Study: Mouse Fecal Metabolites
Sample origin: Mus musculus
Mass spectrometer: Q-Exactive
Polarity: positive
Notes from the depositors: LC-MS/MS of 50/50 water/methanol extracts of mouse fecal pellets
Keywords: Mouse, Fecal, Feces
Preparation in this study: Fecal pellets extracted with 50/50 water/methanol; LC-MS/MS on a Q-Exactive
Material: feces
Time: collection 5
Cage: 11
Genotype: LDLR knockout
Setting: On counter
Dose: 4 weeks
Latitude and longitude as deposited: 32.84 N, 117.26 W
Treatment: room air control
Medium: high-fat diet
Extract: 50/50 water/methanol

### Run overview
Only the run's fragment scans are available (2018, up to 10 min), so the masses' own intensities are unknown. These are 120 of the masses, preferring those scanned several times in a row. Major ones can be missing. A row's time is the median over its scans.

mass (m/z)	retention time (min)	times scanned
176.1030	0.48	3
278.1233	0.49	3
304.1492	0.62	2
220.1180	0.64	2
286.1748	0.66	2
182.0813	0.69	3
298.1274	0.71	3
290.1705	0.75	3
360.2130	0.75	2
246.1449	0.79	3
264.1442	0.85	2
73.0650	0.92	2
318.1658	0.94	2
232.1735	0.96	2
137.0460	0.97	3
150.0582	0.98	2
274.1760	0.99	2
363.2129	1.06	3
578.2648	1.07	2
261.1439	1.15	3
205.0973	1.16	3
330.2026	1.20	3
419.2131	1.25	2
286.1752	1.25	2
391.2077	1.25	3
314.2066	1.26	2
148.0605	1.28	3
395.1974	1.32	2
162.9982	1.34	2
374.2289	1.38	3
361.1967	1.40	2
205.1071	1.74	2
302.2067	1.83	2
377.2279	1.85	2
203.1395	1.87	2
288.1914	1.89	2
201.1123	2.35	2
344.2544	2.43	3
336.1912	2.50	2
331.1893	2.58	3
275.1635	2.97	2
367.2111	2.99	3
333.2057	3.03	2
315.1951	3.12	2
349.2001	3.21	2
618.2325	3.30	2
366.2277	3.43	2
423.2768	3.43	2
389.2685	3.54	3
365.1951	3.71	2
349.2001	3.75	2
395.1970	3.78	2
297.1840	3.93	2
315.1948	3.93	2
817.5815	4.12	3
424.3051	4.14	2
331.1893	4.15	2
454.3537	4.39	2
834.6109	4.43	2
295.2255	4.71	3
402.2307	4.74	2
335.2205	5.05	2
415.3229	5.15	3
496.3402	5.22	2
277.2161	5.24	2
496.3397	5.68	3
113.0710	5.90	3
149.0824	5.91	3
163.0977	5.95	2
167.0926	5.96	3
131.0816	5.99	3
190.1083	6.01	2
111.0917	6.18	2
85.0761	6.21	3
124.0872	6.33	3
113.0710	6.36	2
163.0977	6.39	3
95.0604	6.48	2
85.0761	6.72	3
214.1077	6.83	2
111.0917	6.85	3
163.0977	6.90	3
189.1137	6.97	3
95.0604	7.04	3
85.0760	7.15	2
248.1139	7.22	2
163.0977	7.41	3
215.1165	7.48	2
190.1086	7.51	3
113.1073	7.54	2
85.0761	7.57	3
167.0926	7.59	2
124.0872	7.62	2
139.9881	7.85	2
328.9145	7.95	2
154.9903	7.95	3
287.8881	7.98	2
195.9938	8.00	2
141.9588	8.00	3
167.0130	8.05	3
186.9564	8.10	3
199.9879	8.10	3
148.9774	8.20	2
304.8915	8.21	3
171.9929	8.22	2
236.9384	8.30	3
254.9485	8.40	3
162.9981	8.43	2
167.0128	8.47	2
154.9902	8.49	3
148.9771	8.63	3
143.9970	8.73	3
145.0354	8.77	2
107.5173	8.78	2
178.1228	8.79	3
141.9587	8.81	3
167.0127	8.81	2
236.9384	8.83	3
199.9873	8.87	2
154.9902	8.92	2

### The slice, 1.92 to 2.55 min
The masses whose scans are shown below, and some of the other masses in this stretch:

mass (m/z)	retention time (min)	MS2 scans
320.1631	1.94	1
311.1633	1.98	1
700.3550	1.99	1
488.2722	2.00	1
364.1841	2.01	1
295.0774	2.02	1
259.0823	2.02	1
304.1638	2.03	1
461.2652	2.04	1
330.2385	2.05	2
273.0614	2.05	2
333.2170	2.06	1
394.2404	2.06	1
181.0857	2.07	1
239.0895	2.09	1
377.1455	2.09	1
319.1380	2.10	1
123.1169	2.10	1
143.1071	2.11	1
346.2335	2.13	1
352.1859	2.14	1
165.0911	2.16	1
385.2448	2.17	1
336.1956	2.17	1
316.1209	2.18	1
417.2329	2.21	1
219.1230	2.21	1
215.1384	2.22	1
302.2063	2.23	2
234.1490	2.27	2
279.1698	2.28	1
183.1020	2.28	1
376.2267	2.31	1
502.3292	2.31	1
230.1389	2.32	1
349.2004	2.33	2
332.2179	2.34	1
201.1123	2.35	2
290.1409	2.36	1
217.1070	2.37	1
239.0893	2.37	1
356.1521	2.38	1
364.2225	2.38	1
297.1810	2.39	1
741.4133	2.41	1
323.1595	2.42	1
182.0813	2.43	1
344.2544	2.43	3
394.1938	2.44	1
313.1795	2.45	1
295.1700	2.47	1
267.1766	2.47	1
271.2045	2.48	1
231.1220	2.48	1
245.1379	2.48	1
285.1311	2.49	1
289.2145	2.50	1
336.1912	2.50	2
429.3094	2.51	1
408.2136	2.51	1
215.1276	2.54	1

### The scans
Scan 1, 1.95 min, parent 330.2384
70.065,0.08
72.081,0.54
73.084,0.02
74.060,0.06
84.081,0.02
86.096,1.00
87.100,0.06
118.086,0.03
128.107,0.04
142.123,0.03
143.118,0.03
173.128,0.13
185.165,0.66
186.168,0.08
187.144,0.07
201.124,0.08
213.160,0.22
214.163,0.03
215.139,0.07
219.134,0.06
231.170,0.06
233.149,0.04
Likely formula C16H31N3O4 ([M+H]+, ion C16H32N3O4+). Confidence 0.98.
Fragment ions:
  70.065 C4H8N+
  72.081 C4H10N+
  74.060 C3H8NO+
  86.096 C5H12N+
  173.128 C8H17N2O2+ (C8H15NO2 lost)
  185.165 C10H21N2O+ (C6H11NO3 lost)
  187.144 C9H19N2O2+ (C7H13NO2 lost)
  201.124 C9H17N2O3+ (C7H15NO lost)
  213.160 C11H21N2O2+ (C5H11NO2 lost)
  215.139 C10H19N2O3+ (C6H13NO lost)
  219.134 C9H19N2O4+ (C7H13N lost)
  231.170 C11H23N2O3+ (C5H9NO lost)
  233.149 C10H21N2O4+ (C6H11N lost)
Candidates for C16H31N3O4 [M+H]+, with the chance of each:
  Leu-Val-Val, CC(C)CC(N)C(=O)NC(C(=O)NC(C(=O)O)C(C)C)C(C)C: 11%
  Ile-Val-Val, CCC(C)C(N)C(=O)NC(C(=O)NC(C(=O)O)C(C)C)C(C)C: 5%
  Val-Ile-Val, CCC(C)C(NC(=O)C(N)C(C)C)C(=O)NC(C(=O)O)C(C)C: 5%
  Val-Leu-Val, CC(C)CC(NC(=O)C(N)C(C)C)C(=O)NC(C(=O)O)C(C)C: 3%
  none of these: 76%

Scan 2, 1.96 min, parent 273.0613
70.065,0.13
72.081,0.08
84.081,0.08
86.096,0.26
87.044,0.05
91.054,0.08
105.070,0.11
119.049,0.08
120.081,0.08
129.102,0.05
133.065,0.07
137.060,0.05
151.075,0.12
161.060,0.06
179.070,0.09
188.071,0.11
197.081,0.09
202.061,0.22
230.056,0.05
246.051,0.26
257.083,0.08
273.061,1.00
Reads as metal adduct ion. Confidence 0.66.

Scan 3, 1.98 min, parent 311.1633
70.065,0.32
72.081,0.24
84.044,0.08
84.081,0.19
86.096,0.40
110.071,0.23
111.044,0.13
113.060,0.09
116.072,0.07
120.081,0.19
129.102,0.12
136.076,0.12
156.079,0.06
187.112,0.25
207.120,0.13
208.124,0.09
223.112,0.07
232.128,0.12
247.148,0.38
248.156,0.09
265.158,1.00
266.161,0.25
Precursor loses CH2O2 to 265.158, CH2O2 + H2O to 247.148. Small ions: 120.081 C8H10N+, 86.096 C5H12N+, 84.081 C5H10N+, 84.044 C4H6NO+, 72.081 C4H10N+, 70.065 C4H8N+. Formula: undetermined. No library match.

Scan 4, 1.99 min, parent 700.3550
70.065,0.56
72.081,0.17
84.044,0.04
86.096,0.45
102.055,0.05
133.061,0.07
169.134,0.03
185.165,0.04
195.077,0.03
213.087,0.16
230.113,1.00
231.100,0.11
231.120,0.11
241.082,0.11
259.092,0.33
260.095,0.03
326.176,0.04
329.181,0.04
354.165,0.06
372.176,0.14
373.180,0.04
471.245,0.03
Likely formula C30H49N7O12 ([M+H]+, ion C30H50N7O12+). A better scan would help confirm this. Confidence 0.77.
Fragment ions:
  70.065 C4H8N+
  72.081 C4H10N+
  86.096 C5H12N+
  102.055 C4H8NO2+
  133.061 C4H9N2O3+
  231.100 C10H11N6O+
  231.120 C7H15N6O3+
  259.092 C10H15N2O6+
Candidates for C30H49N7O12 [M+H]+, with the chance of each:
  CCC(C)C(NC(=O)C(CCC(=O)O)NC(=O)C(N)CCC(=O)O)C(=O)NC(C(=O)N1CCCC1C(=O)NC(CC(N)=O)C(=O)O)C(C)C: 38%
  none of these: 62%

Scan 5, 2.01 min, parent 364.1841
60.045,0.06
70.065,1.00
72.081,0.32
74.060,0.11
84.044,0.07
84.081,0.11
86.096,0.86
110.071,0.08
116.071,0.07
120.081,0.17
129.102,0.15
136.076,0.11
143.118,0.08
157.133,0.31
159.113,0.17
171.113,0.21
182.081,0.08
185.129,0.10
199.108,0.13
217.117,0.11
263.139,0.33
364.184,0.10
[M+H]+ of C18H25N3O5; a weak lead is Thr-Pro-Phe, CC(O)C(N)C(=O)N1CCCC1C(=O)NC(Cc1ccccc1)C(=O)O or something close to it. A better scan would help confirm this. Confidence 0.60.
Fragment ions:
  60.045 C2H6NO+
  70.065 C4H8N+
  72.081 C4H10N+
  74.060 C3H8NO+
  84.044 C4H6NO+
  84.081 C5H10N+
  86.096 C5H12N+
  110.071 C5H8N3+
  116.071 C5H10NO2+
  120.081 C8H10N+
  129.102 C6H13N2O+
  136.076 C8H10NO+
  143.118 C7H15N2O+
  157.133 C8H17N2O+
  159.113 C7H15N2O2+
  171.113 C8H15N2O2+ (C10H11NO3 lost)
  182.081 C9H12NO3+ (C9H14N2O2 lost)
  185.129 C9H17N2O2+ (C9H9NO3 lost)
  199.108 C9H15N2O3+ (C9H11NO2 lost)
  217.117 C9H17N2O4+ (C9H9NO lost)
  263.139 C14H19N2O3+ (C4H7NO2 lost)
  364.184 C18H26N3O5+ (precursor)

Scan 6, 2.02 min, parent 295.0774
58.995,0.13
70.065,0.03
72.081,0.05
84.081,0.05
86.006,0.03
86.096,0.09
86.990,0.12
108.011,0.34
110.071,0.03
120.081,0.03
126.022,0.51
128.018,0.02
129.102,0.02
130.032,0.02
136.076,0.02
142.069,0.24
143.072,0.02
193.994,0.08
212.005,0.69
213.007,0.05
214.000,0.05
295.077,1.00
Likely formula C10H18N2O4S2 ([M+H]+, ion C10H19N2O4S2+). Confidence 0.81.
Fragment ions:
  58.995 C2H3S+
  70.065 C4H8N+
  72.081 C4H10N+
  84.081 C5H10N+
  86.006 C3H4NS+
  86.096 C5H12N+
  86.990 C3H3OS+
  108.011 C2H6NO2S+ (C8H13NO2S lost)
  126.022 C2H8NO3S+ (C8H11NOS lost)
  142.069 C7H12NS+ (C3H7NO4S lost)
  193.994 C5H8NO3S2+ (C5H11NO lost)
  212.005 C5H10NO4S2+ (C5H9N lost)
  214.000 C8H8NO2S2+
  295.077 C10H19N2O4S2+ (precursor)
Candidates for C10H18N2O4S2 [M+H]+, with the chance of each:
  CCC(C)C1=NC(C(=O)NCCS(=O)(=O)O)CS1: 48%
  none of these: 52%

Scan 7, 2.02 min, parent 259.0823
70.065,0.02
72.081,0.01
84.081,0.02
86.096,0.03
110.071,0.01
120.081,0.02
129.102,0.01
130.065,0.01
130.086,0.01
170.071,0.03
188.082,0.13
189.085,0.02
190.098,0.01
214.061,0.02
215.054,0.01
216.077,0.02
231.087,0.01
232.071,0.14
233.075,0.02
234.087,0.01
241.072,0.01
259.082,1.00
Likely formula C12H10N4O3 ([M+H]+, ion C12H11N4O3+). Confidence 0.85.
Fragment ions:
  130.065 C9H8N+ (C3H3N3O3 lost)
  170.071 C10H8N3+ (C2H3NO3 lost)
  188.082 C10H10N3O+ (C2HNO2 lost)
  214.061 C11H8N3O2+ (CH3NO lost)
  216.077 C11H10N3O2+ (HNCO lost)
  231.087 C11H11N4O2+ (CO lost)
  232.071 C11H10N3O3+ (HCN lost)
  241.072 C12H9N4O2+ (H2O lost)
  259.082 C12H11N4O3+ (precursor)
Candidates for C12H10N4O3 [M+H]+, with the chance of each:
  11-hydroxylumichrome, Cc1cc2nc3[nH]c(=O)[nH]c(=O)c3nc2cc1CO: 17%
  8-methoxy-7-methyl-1H-benzo[g]pteridine-2,4-dione, COc1cc2nc3[nH]c(=O)[nH]c(=O)c3nc2cc1C: 4%
  8-(hydroxymethyl)-7-methyl-1H-benzo[g]pteridine-2,4-dione, Cc1cc2nc3c(=O)[nH]c(=O)nc-3[nH]c2cc1CO (in silico): 3%
  none of these: 76%

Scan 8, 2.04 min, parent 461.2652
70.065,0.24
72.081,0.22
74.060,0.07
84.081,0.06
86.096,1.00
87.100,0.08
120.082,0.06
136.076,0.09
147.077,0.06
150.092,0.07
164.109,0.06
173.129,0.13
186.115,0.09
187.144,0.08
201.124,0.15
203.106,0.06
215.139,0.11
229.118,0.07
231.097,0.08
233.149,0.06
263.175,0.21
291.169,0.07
Small ions: 86.096 C5H12N+, 84.081 C5H10N+, 74.060 C3H8NO+, 72.081 C4H10N+, 70.065 C4H8N+. Formula candidates: C25H37N2O6+, score 0.16. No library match.

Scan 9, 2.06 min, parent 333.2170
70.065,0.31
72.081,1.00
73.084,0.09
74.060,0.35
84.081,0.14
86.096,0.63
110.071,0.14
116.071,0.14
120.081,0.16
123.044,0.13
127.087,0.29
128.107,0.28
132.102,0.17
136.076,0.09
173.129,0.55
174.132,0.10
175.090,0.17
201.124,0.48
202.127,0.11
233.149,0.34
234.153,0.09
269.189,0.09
Small ions: 120.081 C8H10N+, 116.071 C5H10NO2+, 86.096 C5H12N+, 84.081 C5H10N+, 74.060 C3H8NO+, 72.081 C4H10N+, 70.065 C4H8N+. Formula candidates: C19H29N2O3+, score 0.22. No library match.

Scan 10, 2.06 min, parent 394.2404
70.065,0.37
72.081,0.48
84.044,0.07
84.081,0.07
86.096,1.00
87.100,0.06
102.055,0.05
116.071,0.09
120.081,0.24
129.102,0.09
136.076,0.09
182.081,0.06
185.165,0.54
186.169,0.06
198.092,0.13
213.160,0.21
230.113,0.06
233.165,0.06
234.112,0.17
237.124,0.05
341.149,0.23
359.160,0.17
Small ions: 120.081 C8H10N+, 116.071 C5H10NO2+, 86.096 C5H12N+, 84.081 C5H10N+, 84.044 C4H6NO+, 72.081 C4H10N+, 70.065 C4H8N+. Formula: undetermined. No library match.

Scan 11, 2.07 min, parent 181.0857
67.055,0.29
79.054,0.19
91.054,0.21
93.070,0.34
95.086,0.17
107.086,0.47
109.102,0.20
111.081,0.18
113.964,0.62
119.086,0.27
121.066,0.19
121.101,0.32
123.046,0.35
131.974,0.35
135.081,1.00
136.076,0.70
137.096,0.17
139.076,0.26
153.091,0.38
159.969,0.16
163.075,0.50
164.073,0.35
Precursor loses H2O to 163.075, CO to 153.091, CH2O2 to 135.081, C2H2O3 to 107.086. Small ions: 119.086 C9H11+, 107.086 C8H11+, 95.086 C7H11+, 93.070 C7H9+, 91.054 C7H7+, 79.054 C6H7+, 67.055 C5H7+. Formula: undetermined. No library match.

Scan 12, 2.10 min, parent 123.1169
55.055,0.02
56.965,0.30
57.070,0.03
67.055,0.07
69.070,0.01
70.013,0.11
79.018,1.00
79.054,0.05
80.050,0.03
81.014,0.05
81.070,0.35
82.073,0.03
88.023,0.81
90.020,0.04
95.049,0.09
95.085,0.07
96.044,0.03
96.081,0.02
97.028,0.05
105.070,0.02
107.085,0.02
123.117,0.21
Tentative composition C9H15+. Some main peaks are unassigned, so the spectrum may be mixed.

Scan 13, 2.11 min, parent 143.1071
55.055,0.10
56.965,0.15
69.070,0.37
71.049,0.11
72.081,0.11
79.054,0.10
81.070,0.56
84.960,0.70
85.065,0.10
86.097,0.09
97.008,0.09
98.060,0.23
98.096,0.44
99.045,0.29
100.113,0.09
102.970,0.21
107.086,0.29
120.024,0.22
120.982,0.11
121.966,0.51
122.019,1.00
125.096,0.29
Likely formula C8H14O2 ([M+H]+, ion C8H15O2+). Some main peaks are unassigned, so the spectrum may be mixed.

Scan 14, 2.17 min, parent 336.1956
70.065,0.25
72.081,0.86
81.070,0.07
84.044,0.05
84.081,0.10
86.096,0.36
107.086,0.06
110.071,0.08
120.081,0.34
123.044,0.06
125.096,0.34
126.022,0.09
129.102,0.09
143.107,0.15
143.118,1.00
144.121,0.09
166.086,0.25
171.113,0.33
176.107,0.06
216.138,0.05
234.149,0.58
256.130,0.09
Small ions: 120.081 C8H10N+, 107.086 C8H11+, 86.096 C5H12N+, 84.081 C5H10N+, 84.044 C4H6NO+, 81.070 C6H9+, 72.081 C4H10N+, 70.065 C4H8N+. Formula candidates: C14H30N3O4S+, score 0.12. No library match.

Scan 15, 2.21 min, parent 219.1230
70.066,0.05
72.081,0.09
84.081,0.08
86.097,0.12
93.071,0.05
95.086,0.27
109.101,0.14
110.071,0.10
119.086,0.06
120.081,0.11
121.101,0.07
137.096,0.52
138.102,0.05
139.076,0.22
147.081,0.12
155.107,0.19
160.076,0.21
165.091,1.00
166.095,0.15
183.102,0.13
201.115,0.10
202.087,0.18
Precursor loses 2 H2O to 183.102, 3 H2O to 165.091, CH2O2 + H2O to 155.107. Small ions: 120.081 C8H10N+, 109.101 C8H13+, 95.086 C7H11+, 86.097 C5H12N+, 84.081 C5H10N+, 72.081 C4H10N+, 70.066 C4H8N+. Formula: undetermined. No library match.

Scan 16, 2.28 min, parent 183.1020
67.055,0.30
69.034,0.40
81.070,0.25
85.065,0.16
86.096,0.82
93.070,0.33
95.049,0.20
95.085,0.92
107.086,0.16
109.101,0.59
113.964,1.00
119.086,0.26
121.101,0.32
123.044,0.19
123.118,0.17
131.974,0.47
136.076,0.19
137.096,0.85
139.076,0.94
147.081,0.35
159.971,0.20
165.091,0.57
Precursor loses H2O to 165.091, 2 H2O to 147.081, CH2O2 to 137.096, C2H2O3 to 109.101. Small ions: 119.086 C9H11+, 109.101 C8H13+, 107.086 C8H11+, 95.085 C7H11+, 93.070 C7H9+, 81.070 C6H9+, 67.055 C5H7+. Formula: undetermined. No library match.

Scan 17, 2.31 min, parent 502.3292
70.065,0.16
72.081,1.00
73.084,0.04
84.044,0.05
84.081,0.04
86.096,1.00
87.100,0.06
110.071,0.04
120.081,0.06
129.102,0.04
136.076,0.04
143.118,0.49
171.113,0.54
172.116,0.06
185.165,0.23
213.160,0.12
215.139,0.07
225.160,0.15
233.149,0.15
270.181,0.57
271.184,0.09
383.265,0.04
Small ions: 120.081 C8H10N+, 86.096 C5H12N+, 72.081 C4H10N+, 70.065 C4H8N+. Formula: undetermined. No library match.

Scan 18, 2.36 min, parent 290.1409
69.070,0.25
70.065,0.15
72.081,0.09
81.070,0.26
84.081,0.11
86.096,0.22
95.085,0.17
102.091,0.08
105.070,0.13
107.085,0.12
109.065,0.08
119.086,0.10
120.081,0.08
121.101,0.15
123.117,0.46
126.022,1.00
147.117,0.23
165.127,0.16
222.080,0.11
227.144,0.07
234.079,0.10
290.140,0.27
Likely formula C13H23NO4S ([M+H]+, ion C13H24NO4S+). Confidence 0.86.
Fragment ions:
  69.070 C5H9+
  70.065 C4H8N+
  72.081 C4H10N+
  81.070 C6H9+
  84.081 C5H10N+
  86.096 C5H12N+
  95.085 C7H11+ (C6H13NO4S lost)
  102.091 C5H12NO+ (C8H12O3S lost)
  105.070 C8H9+
  107.085 C8H11+ (C5H13NO4S lost)
  109.065 C7H9O+ (C6H15NO3S lost)
  119.086 C9H11+
  120.081 C8H10N+
  123.117 C9H15+ (C4H9NO4S lost)
  126.022 C2H8NO3S+ (C11H16O lost)
  147.117 C11H15+
  165.127 C11H17O+ (C2H7NO3S lost)
  222.080 C8H16NO4S+ (C5H8 lost)
  234.079 C9H16NO4S+ (C4H8 lost)
  290.140 C13H24NO4S+ (precursor)
Candidates for C13H23NO4S [M+H]+, with the chance of each:
  CC(C)=CCCC(C)=CCC(=O)NCCS(=O)(=O)O (in silico): 17%
  none of these: 83%

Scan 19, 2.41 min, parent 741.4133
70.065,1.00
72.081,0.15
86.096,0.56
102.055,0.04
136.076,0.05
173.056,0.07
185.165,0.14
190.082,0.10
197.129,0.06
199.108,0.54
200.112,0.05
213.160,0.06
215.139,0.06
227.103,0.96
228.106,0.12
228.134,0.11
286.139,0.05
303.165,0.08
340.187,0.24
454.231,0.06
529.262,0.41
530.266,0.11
Likely formula C33H56N8O11 ([M+H]+, ion C33H57N8O11+). Confidence 0.74. Class: Polypeptides.
Fragment ions:
  70.065 C4H8N+
  72.081 C4H10N+
  86.096 C5H12N+
  102.055 C4H8NO2+
  136.076 C8H10NO+
  173.056 C6H9N2O4+
  185.165 C10H21N2O+
  190.082 C6H12N3O4+
  197.129 C10H17N2O2+
  199.108 C9H15N2O3+
  213.160 C11H21N2O2+
  215.139 C10H19N2O3+
  228.134 C10H18N3O3+
  286.139 C12H20N3O5+

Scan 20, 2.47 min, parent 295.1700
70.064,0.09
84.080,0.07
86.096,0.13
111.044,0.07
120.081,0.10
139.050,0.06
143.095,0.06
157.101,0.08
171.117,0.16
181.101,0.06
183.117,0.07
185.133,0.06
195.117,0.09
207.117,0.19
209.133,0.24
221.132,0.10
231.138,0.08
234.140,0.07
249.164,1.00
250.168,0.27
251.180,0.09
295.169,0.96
Precursor loses CH2O2 to 249.164. Small ions: 171.117 C13H15+, 157.101 C12H13+, 120.081 C8H10N+, 86.096 C5H12N+, 84.080 C5H10N+, 70.064 C4H8N+. Formula: undetermined. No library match.

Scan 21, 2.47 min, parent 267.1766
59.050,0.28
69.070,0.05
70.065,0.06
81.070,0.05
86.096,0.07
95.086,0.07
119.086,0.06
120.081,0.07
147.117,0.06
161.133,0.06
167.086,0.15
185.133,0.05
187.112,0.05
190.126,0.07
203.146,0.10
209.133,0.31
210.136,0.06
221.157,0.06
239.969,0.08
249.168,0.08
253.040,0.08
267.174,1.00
Precursor loses H2O to 249.168. Small ions: 161.133 C12H17+, 147.117 C11H15+, 119.086 C9H11+, 95.086 C7H11+, 81.070 C6H9+, 69.070 C5H9+, 59.050 C3H7O+. Formula: undetermined. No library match.

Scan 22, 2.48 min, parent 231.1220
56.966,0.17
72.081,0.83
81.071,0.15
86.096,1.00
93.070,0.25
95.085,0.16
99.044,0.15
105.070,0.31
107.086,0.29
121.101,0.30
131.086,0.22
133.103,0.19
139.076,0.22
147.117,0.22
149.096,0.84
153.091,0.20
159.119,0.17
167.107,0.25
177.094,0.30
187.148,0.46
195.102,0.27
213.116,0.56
Precursor loses 2 H2O to 195.102, CH2O2 + H2O to 167.107. Small ions: 147.117 C11H15+, 131.086 C10H11+, 107.086 C8H11+, 105.070 C8H9+, 95.085 C7H11+, 93.070 C7H9+, 86.096 C5H12N+, 81.071 C6H9+, 72.081 C4H10N+. Formula: undetermined. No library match.

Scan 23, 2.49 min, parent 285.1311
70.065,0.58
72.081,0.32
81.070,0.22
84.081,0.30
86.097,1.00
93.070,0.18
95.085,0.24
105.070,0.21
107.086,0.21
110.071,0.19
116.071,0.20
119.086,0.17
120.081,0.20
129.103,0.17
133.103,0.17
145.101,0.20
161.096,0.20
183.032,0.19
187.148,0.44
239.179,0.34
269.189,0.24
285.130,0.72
Small ions: 145.101 C11H13+, 120.081 C8H10N+, 119.086 C9H11+, 116.071 C5H10NO2+, 107.086 C8H11+, 105.070 C8H9+, 95.085 C7H11+, 93.070 C7H9+, 86.097 C5H12N+, 84.081 C5H10N+, 81.070 C6H9+, 72.081 C4H10N+, 70.065 C4H8N+. Formula: undetermined. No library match.

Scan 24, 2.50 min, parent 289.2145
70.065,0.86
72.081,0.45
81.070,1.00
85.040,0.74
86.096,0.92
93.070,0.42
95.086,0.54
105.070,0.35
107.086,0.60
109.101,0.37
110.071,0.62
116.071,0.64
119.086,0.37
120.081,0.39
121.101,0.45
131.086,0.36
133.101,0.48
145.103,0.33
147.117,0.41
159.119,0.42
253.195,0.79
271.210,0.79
Precursor loses 2 H2O to 253.195. Small ions: 147.117 C11H15+, 133.101 C10H13+, 131.086 C10H11+, 119.086 C9H11+, 109.101 C8H13+, 107.086 C8H11+, 105.070 C8H9+, 95.086 C7H11+, 93.070 C7H9+, 86.096 C5H12N+, 85.040 C3H5N2O+, 81.070 C6H9+, 72.081 C4H10N+, 70.065 C4H8N+. Formula: undetermined. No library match.

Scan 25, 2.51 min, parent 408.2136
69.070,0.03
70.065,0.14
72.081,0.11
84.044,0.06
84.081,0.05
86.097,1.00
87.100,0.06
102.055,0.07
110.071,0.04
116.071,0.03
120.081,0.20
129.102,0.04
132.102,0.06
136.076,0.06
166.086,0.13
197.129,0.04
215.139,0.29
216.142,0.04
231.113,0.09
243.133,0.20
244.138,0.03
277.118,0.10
[M+H]+ of C20H29N3O6; a weak lead is Ile-Glu-Phe, CCC(C)C(N)C(=O)NC(CCC(=O)O)C(=O)NC(Cc1ccccc1)C(=O)O or something close to it. Confidence 0.52.
Fragment ions:
  70.065 C4H8N+
  72.081 C4H10N+
  84.044 C4H6NO+
  84.081 C5H10N+
  86.097 C5H12N+
  102.055 C4H8NO2+
  120.081 C8H10N+
  132.102 C6H14NO2+
  136.076 C8H10NO+
  166.086 C9H12NO2+
  215.139 C10H19N2O3+ (C10H11NO3 lost)
  231.113 C13H15N2O2+ (C7H15NO4 lost)
  243.133 C11H19N2O4+ (C9H11NO2 lost)
  277.118 C14H17N2O4+ (C6H13NO2 lost)
Candidates for C20H29N3O6 [M+H]+, with the chance of each:
  Ile-Glu-Phe, CCC(C)C(N)C(=O)NC(CCC(=O)O)C(=O)NC(Cc1ccccc1)C(=O)O: 34%
  Leu-Glu-Phe, CC(C)CC(N)C(=O)NC(CCC(=O)O)C(=O)NC(Cc1ccccc1)C(=O)O: 9%
  Glu-Ile-Phe, CCC(C)C(NC(=O)C(N)CCC(=O)O)C(=O)NC(Cc1ccccc1)C(=O)O: 4%
  none of these: 53%

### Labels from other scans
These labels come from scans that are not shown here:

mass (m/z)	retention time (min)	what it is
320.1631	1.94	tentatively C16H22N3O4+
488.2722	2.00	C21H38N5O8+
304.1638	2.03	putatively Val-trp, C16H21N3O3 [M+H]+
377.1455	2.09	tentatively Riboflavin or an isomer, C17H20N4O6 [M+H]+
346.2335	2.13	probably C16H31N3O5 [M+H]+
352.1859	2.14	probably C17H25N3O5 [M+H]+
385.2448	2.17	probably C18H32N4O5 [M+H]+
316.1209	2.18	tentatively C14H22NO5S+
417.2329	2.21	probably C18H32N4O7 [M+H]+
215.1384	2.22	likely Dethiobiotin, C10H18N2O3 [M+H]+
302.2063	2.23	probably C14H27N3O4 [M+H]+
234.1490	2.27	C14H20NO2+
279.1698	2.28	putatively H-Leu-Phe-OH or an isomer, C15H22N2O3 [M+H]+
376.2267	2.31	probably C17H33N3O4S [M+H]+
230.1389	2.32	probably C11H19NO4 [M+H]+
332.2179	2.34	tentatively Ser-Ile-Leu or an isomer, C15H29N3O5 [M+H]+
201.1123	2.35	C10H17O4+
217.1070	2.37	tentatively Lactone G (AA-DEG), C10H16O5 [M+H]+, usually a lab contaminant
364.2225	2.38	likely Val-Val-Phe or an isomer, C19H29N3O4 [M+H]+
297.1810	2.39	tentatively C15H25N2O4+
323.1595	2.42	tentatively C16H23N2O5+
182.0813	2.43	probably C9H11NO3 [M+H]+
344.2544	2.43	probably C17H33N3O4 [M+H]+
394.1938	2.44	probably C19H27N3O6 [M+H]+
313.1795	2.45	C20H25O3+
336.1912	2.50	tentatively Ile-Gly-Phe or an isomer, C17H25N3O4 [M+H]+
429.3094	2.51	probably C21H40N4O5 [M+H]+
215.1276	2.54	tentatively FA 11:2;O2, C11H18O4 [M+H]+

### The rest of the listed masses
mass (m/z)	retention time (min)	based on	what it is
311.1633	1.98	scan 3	unknown
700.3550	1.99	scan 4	probably C30H49N7O12 [M+H]+
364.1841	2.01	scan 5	tentatively Thr-Pro-Phe or an isomer, C18H25N3O5 [M+H]+
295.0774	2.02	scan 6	probably C10H18N2O4S2 [M+H]+
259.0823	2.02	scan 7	probably C12H10N4O3 [M+H]+
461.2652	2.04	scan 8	unknown
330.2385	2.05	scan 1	probably C16H31N3O4 [M+H]+
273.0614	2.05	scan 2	probably a metal adduct ion
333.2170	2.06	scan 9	unknown
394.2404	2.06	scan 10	unknown
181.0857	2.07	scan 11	unknown
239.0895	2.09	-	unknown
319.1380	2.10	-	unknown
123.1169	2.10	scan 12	tentatively C9H15+ (the spectrum may be mixed)
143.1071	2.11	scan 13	probably C8H14O2 [M+H]+ (the spectrum may be mixed)
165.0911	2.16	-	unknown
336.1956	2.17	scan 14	unknown
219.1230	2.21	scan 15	unknown
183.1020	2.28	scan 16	unknown
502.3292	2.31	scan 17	unknown
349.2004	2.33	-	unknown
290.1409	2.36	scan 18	probably C13H23NO4S [M+H]+
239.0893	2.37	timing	probably [M+Na]+ of the molecule that gives 217.1070 (tentatively Lactone G (AA-DEG)), usually a lab contaminant
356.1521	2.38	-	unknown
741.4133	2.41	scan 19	probably C33H56N8O11 [M+H]+
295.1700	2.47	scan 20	unknown
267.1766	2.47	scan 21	unknown
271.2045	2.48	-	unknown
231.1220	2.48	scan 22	unknown
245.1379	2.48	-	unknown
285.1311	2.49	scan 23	unknown
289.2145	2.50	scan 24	unknown
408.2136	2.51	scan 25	tentatively Ile-Glu-Phe or an isomer, C20H29N3O6 [M+H]+

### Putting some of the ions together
- At 2.37 min, 2 masses probably come from one molecule, tentatively Lactone G (AA-DEG) (C10H16O5), usually a lab contaminant: 217.1070 [M+H]+ and 239.0893 [M+Na]+.